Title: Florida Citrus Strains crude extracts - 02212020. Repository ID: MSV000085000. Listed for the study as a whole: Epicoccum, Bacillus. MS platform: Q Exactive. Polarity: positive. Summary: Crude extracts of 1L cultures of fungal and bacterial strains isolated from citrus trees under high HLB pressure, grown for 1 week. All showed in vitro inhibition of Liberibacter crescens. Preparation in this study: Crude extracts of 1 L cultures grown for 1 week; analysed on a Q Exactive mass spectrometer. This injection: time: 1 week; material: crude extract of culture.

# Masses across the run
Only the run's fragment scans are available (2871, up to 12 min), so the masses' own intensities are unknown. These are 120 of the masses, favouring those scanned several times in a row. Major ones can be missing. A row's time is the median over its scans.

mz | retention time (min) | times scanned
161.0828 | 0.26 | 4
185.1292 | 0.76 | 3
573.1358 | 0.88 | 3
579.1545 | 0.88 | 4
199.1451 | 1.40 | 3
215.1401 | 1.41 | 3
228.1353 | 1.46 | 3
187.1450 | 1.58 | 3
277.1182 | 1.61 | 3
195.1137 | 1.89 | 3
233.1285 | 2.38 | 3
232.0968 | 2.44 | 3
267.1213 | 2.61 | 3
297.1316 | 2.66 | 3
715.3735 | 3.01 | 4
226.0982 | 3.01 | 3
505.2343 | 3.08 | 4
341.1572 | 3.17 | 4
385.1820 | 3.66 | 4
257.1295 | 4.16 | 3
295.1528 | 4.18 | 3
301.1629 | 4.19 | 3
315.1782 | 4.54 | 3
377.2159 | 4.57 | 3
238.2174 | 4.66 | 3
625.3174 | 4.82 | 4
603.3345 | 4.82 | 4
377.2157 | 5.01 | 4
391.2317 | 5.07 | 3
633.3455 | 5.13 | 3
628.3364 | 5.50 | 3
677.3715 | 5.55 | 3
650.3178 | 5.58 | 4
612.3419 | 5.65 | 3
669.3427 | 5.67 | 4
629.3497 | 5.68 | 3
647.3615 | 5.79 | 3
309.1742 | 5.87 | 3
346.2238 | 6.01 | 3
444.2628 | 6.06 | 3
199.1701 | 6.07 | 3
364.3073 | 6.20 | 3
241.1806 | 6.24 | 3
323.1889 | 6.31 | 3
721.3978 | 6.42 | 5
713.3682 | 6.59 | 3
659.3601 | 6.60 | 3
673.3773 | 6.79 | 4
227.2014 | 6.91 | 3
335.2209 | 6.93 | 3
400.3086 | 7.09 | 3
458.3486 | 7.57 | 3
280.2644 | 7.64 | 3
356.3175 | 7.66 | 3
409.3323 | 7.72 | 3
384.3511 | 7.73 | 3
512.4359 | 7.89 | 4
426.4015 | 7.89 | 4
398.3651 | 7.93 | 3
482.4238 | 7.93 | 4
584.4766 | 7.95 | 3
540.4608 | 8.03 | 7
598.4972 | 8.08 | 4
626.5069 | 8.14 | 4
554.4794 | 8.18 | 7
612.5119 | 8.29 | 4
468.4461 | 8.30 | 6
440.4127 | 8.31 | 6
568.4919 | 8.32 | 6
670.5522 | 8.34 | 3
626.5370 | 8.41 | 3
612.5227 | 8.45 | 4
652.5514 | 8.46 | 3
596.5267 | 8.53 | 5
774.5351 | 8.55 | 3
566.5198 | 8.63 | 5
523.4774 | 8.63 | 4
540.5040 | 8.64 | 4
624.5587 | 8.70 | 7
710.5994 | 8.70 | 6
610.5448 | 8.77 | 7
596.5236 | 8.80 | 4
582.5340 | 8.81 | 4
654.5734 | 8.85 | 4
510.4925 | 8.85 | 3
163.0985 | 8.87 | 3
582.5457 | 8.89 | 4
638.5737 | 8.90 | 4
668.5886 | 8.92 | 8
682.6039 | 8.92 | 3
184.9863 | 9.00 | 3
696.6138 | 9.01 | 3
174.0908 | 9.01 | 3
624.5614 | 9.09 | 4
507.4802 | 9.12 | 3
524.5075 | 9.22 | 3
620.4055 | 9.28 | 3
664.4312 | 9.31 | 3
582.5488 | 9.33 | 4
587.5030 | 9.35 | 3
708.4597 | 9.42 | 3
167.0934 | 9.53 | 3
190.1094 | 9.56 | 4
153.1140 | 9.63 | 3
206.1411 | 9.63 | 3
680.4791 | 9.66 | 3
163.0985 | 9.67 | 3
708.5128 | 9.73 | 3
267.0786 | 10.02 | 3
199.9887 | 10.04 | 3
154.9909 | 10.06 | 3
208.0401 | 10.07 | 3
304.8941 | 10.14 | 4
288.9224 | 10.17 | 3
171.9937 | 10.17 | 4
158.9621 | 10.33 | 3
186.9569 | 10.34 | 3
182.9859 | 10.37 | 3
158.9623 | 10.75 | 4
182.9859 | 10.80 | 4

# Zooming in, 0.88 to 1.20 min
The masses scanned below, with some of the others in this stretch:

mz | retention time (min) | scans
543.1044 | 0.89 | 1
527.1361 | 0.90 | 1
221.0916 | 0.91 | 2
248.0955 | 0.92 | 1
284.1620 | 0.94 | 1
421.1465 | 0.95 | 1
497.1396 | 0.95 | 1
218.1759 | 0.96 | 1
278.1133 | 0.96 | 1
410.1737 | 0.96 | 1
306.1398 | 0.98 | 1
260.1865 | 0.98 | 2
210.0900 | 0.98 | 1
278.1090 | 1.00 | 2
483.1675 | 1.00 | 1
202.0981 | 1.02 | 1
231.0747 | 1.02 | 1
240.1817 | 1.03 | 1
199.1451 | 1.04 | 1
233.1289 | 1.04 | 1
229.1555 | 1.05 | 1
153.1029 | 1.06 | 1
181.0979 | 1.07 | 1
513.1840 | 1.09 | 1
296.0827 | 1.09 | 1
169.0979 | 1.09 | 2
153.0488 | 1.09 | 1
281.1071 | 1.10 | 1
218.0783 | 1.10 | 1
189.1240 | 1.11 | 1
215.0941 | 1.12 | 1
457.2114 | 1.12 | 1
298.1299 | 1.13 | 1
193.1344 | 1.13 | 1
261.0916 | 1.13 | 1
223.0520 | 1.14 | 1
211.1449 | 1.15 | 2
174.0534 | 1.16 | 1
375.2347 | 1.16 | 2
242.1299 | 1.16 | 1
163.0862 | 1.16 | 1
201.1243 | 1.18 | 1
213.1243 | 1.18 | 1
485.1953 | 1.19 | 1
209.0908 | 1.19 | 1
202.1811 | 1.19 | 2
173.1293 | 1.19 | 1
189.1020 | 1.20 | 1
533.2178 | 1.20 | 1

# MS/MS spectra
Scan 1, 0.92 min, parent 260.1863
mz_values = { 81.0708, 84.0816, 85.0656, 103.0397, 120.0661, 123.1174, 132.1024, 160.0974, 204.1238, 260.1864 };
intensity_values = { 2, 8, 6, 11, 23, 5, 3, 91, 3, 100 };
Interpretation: Peaks explained: 160.0974 C7H14NO3+, 120.0661 C4H10NO3+. Level 3: related to the [M+H]+ ion of 4-Hydroxy-1-(2-hydroxyethyl)-2,2,6,6-tetramethylpiperidine, CC1(C)CC(O)CC(C)(C)N1CCO, with +C2H2O2 (+58.0055 Da). So [M+H]+ of C13H25NO4. Treat the relationship as a lead only.

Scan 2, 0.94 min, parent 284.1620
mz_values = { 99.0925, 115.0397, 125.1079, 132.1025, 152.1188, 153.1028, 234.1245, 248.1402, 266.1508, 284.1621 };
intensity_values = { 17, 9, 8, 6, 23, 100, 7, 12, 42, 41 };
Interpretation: Formula candidates: C13H22N3O4+ 0.87. The first would be C13H21N3O4 as [M+H]+. Under C13H22N3O4+: fragment formulas: 266.1508 C13H20N3O3+, 248.1402 C13H18N3O2+, 153.1028 C8H13N2O+, 152.1188 C8H14N3+, 115.0397 C5H7O3+, 99.0925 C5H11N2+. Mass differences fit H2O to 266.1508, 2 H2O to 248.1402, C5H8O4 to 152.1188.

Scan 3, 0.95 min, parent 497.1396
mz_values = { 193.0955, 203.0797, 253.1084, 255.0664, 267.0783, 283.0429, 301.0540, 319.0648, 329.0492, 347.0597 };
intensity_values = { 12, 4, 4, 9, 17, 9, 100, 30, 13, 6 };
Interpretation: Formula candidates: C25H25N2O7S+ 0.58; C19H26N2NaO12+ 0.24. The first would be C25H24N2O7S as [M+H]+.

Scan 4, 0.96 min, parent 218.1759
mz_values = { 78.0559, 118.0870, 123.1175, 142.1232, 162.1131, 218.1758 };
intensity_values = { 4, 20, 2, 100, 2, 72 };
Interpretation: Composition C11H24NO3+; not identified further.

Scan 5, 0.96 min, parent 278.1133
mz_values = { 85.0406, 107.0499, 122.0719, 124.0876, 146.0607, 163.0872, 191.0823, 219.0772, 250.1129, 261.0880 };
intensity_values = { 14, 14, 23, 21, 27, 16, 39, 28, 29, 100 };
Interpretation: Mass differences fit NH3 to 261.0880. Fragments with one fitting formula: 124.0876 C6H10N3+, 122.0719 C6H8N3+, 107.0499 C7H7O+, 85.0406 C3H5N2O+.

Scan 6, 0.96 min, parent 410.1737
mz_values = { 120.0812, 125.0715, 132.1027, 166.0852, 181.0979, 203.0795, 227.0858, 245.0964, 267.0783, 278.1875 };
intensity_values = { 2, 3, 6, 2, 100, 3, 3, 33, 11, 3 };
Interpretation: Assigned product ions: 181.0979 C9H13N2O2+, 132.1027 C6H14NO2+. Ion C19H28N3O5S+, likely [M+H]+ of C19H27N3O5S; structure open. Likely class: Polypeptides.
Possible structures for C19H27N3O5S [M+H]+ (probability):
CS(=O)CCC(NC(=O)C1CCCN1)C(=O)NC(Cc1ccccc1)C(=O)O (in silico) (15%)
CS(=O)CCC(N)C(=O)N1CCCC1C(=O)NC(Cc1ccccc1)C(=O)O (in silico) (5%)
other (80%)

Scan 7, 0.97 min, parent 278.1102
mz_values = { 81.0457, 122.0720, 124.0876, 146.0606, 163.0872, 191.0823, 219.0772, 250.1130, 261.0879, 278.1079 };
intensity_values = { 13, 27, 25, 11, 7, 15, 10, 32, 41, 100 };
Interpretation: Fragments with one fitting formula: 124.0876 C6H10N3+, 122.0720 C6H8N3+, 81.0457 C4H5N2+.

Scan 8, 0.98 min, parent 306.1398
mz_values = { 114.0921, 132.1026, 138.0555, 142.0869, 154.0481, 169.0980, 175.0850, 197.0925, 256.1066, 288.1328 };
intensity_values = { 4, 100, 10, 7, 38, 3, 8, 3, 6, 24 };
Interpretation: No confident match or formula.

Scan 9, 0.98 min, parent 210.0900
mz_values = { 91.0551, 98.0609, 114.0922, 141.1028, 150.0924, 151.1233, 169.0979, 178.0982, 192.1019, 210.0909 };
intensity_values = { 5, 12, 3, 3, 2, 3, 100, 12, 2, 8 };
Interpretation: Fragments with one fitting formula: 98.0609 C5H8NO+, 91.0551 C7H7+.

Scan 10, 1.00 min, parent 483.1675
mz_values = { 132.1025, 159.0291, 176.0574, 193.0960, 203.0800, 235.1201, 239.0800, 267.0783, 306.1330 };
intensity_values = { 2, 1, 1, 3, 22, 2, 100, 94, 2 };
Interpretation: No confident match or formula.

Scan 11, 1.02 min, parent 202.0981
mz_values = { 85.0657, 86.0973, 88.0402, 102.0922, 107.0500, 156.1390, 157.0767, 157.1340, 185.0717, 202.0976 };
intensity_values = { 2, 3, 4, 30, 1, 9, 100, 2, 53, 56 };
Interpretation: Assigned ions: 185.0717 C11H9N2O+, 157.0767 C10H9N2+. Composition C11H12N3O+; not identified further.

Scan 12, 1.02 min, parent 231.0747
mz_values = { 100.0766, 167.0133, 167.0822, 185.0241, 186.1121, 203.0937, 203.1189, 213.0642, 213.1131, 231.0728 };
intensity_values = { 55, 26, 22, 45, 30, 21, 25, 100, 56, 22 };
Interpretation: Fragments: 213.0642 C10H10N2NaO2+, 167.0822 C8H11N2O2+, 100.0766 C5H10NO+. Best ion formula, uncertain: C10H12N2NaO3+.

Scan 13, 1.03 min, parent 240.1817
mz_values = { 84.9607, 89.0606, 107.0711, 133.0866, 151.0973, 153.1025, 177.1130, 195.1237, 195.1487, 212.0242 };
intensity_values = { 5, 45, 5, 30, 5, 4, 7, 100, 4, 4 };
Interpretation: Assigned product ions: 195.1237 C8H19O5+, 177.1130 C8H17O4+, 107.0711 C4H11O3+, 89.0606 C4H9O2+. Likely 3,6,9,12-Tetraoxatetradecan-1-ol, CCOCCOCCOCCOCCO (C10H22O5, [M+NH4]+). Likely class: Organooxygen compounds.
Possible structures for C10H22O5 [M+NH4]+ (probability):
3,6,9,12-Tetraoxatetradecan-1-ol, CCOCCOCCOCCOCCO (72%)
other (28%)

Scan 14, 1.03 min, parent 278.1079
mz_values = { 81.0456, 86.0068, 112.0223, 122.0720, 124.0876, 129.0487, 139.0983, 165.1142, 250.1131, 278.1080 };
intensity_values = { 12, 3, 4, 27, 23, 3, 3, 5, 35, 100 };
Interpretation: Level 4: C12H15N5OS | [M+H]+.

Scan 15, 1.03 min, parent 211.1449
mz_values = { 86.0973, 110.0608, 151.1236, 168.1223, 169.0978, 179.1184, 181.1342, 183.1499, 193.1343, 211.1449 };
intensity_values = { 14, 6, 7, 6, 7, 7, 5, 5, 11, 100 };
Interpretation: Composition C11H19N2O2+; not identified further.

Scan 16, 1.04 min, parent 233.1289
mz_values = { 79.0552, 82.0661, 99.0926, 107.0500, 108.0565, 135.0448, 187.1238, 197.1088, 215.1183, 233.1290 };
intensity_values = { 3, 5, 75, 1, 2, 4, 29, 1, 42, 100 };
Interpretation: Ion C13H17N2O2+, likely [M+H]+ of C13H16N2O2; structure open.

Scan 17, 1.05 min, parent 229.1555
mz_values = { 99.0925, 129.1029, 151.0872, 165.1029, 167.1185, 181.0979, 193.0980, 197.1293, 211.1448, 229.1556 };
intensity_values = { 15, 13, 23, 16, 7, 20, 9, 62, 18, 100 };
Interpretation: Ion C11H21N2O3+, likely [M+H]+ of C11H20N2O3; structure open.

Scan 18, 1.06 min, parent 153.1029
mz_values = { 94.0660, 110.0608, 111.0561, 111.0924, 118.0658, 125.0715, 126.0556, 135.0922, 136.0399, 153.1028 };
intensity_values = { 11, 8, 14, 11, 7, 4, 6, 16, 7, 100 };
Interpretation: Composition C8H13N2O+; not identified further.

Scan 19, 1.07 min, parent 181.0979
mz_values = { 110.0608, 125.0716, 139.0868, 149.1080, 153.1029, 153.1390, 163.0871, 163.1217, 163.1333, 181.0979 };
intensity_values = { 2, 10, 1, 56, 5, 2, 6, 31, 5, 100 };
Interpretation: Fragments: 163.0871 C9H11N2O+, 153.1029 C8H13N2O+, 125.0716 C6H9N2O+. Best ion formula, uncertain: C9H13N2O2+.

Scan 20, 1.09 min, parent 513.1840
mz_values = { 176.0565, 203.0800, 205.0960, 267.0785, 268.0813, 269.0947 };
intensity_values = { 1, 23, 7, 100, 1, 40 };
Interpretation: Formula candidates: C28H30N2NaO4S+ 0.18.

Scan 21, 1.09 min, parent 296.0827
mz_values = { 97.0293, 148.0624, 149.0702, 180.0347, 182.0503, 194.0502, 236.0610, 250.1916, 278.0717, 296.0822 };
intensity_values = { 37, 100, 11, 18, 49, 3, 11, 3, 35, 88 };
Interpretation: Best ion formula, uncertain: C11H14N5O3S+.

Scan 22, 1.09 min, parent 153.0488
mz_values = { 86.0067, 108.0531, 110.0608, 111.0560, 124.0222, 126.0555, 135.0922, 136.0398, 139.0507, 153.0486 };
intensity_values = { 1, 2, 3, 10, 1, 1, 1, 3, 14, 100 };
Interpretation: Not annotated.

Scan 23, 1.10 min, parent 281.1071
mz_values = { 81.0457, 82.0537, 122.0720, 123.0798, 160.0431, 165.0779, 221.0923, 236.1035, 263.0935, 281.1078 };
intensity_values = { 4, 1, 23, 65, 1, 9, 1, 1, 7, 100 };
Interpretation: Tentatively Cc1ncc(Cn2c(C)c(CCO)sc2=O)c(N)n1 (C12H16N4O2S, [M+H]+).
Possible structures for C12H16N4O2S [M+H]+ (probability):
Cc1ncc(Cn2c(C)c(CCO)sc2=O)c(N)n1 (66%)
other (34%)

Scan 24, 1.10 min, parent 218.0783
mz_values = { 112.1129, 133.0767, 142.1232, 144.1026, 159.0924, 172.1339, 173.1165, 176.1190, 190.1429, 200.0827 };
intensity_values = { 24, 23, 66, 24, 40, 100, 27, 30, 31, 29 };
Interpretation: No confident match or formula.

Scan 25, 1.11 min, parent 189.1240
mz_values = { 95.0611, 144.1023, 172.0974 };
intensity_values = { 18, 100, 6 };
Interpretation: Ion C8H17N2O3+, likely [M+H]+ of C8H16N2O3; structure open. Likely class: Carboxylic acids and derivatives.

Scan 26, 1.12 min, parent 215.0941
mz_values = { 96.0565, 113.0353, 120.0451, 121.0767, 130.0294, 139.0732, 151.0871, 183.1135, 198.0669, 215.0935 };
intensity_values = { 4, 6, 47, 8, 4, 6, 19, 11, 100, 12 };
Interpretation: Ion C11H11N4O+; neutral C11H10N4O, RDBE 9; structure open.

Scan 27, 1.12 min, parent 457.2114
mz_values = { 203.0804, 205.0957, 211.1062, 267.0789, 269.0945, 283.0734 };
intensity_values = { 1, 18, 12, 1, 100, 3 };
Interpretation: Formula candidates: C26H30N2NaO4+ 0.22.

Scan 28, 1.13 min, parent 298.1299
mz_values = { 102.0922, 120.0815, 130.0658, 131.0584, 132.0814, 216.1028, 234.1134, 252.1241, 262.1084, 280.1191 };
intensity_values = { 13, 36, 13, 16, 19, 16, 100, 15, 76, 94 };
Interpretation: Peaks explained: 280.1191 C14H18NO5+, 262.1084 C14H16NO4+, 234.1134 C13H16NO3+. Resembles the [M+H]+ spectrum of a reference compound (O=CC(NC(Cc1ccccc1)C(=O)O)C(O)C(O)C(O)CO, m/z 328.1391); the precursor differs by -CH2O. So [M+H]+ of C14H19NO6. The link is tentative.

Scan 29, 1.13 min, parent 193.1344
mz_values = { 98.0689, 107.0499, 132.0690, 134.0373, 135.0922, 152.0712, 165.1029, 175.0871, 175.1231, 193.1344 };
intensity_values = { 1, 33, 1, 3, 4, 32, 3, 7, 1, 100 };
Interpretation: Ion C11H17N2O+, likely [M+H]+ of C11H16N2O; structure open.

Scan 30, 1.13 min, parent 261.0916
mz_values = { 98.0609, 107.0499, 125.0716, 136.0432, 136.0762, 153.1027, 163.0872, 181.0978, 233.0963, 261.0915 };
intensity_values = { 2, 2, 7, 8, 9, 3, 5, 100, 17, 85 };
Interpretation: Ion C10H17N2O4S+, likely [M+H]+ of C10H16N2O4S; structure open. Likely class: Carboxylic acids and derivatives.
Possible structures for C10H16N2O4S [M+H]+ (probability):
CS(=O)(=O)CCC1NC(=O)C2CCCN2C1=O (in silico) (16%)
other (84%)

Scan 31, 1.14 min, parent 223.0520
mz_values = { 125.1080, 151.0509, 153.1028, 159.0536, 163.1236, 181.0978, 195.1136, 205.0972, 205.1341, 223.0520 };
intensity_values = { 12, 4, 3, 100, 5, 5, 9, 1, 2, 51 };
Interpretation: Ion C8H12N2NaO2S+, likely [M+Na]+ of C8H12N2O2S; structure open.
Possible structures for C8H12N2O2S [M+Na]+ (probability):
C[S+]([O-])CCNC(=O)c1ccc[nH]1 (in silico) (18%)
other (82%)

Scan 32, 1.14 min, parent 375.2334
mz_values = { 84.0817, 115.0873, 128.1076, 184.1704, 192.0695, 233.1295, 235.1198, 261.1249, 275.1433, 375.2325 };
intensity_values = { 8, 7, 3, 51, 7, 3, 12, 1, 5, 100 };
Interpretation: Fragments with one fitting formula: 128.1076 C7H14NO+, 115.0873 C5H11N2O+, 84.0817 C5H10N+.

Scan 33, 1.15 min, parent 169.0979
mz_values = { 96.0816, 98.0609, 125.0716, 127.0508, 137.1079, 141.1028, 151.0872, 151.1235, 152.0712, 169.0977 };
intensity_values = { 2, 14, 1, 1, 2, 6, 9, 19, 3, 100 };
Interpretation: Composition C8H13N2O2+; not identified further.

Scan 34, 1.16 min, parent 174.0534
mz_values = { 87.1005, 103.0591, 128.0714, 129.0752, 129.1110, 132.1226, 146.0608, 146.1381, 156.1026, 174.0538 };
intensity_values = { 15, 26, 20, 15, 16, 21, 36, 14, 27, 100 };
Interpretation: Composition C8H9NNaO2+; not identified further. This ion alone may not settle the call.

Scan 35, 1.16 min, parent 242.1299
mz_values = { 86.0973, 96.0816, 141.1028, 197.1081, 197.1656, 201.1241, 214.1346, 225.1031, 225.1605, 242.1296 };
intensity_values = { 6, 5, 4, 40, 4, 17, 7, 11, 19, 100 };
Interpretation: Best ion formula, uncertain: C14H16N3O+.

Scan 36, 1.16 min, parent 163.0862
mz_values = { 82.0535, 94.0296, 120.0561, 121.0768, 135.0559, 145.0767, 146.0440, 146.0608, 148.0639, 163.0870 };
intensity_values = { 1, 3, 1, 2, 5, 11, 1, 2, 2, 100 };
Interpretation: Mass differences fit NH3 to 146.0608, H2O to 145.0767, C2H4 to 135.0559. Fragments with one fitting formula: 145.0767 C9H9N2+, 121.0768 C7H9N2+, 120.0561 C6H6N3+, 94.0296 C5H4NO+.

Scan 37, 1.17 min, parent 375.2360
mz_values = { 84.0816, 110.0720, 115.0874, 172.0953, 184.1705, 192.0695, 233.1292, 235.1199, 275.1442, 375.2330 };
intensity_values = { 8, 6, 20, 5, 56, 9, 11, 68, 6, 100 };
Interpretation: Fragments with one fitting formula: 115.0874 C5H11N2O+, 110.0720 C5H8N3+, 84.0816 C5H10N+.

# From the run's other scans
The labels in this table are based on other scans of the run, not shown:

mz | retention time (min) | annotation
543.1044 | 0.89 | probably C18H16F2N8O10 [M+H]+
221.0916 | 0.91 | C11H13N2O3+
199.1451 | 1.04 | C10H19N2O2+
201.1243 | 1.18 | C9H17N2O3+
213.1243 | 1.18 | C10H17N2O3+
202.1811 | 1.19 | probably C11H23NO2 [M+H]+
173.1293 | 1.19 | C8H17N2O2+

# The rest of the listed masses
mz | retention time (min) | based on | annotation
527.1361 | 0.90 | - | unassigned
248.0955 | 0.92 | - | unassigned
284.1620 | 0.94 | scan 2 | unassigned
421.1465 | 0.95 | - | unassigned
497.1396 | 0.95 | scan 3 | unassigned
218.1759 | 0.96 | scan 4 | C11H24NO3+
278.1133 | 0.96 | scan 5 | unassigned
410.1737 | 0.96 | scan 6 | probably C19H27N3O5S [M+H]+
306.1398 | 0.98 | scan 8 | unassigned
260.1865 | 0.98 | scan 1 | probably C13H25NO4 [M+H]+
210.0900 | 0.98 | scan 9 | unassigned
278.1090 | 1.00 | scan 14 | probably C12H15N5OS [M+H]+
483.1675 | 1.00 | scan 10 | unassigned
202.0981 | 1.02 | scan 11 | C11H12N3O+
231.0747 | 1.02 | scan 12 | tentatively C10H12N2NaO3+
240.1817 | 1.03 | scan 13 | likely 3,6,9,12-Tetraoxatetradecan-1-ol, C10H22O5 [M+NH4]+, usually a lab contaminant
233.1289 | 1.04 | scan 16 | probably C13H16N2O2 [M+H]+
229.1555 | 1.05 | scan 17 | probably C11H20N2O3 [M+H]+
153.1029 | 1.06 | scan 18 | C8H13N2O+
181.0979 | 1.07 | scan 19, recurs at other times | tentatively C9H13N2O2+ (perhaps background, or a peak's tail)
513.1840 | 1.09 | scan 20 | unassigned
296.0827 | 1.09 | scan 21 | tentatively C11H14N5O3S+
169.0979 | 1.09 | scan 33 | C8H13N2O2+
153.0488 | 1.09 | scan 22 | unassigned
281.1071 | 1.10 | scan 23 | tentatively Cc1ncc(Cn2c(C)c(CCO)sc2=O)c(N)n1, C12H16N4O2S [M+H]+
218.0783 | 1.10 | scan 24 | unassigned
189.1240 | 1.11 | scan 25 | probably C8H16N2O3 [M+H]+
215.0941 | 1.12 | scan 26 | C11H11N4O+
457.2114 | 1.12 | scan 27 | unassigned
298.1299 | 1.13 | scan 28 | probably C14H19NO6 [M+H]+
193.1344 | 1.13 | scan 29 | probably C11H16N2O [M+H]+
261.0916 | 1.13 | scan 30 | probably C10H16N2O4S [M+H]+
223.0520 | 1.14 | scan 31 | probably C8H12N2O2S [M+Na]+
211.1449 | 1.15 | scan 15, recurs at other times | C11H19N2O2+ (perhaps background, or a peak's tail)
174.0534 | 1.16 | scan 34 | probably C8H9NNaO2+
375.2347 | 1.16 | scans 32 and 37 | unassigned
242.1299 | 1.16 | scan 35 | tentatively C14H16N3O+
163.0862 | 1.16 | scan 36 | unassigned
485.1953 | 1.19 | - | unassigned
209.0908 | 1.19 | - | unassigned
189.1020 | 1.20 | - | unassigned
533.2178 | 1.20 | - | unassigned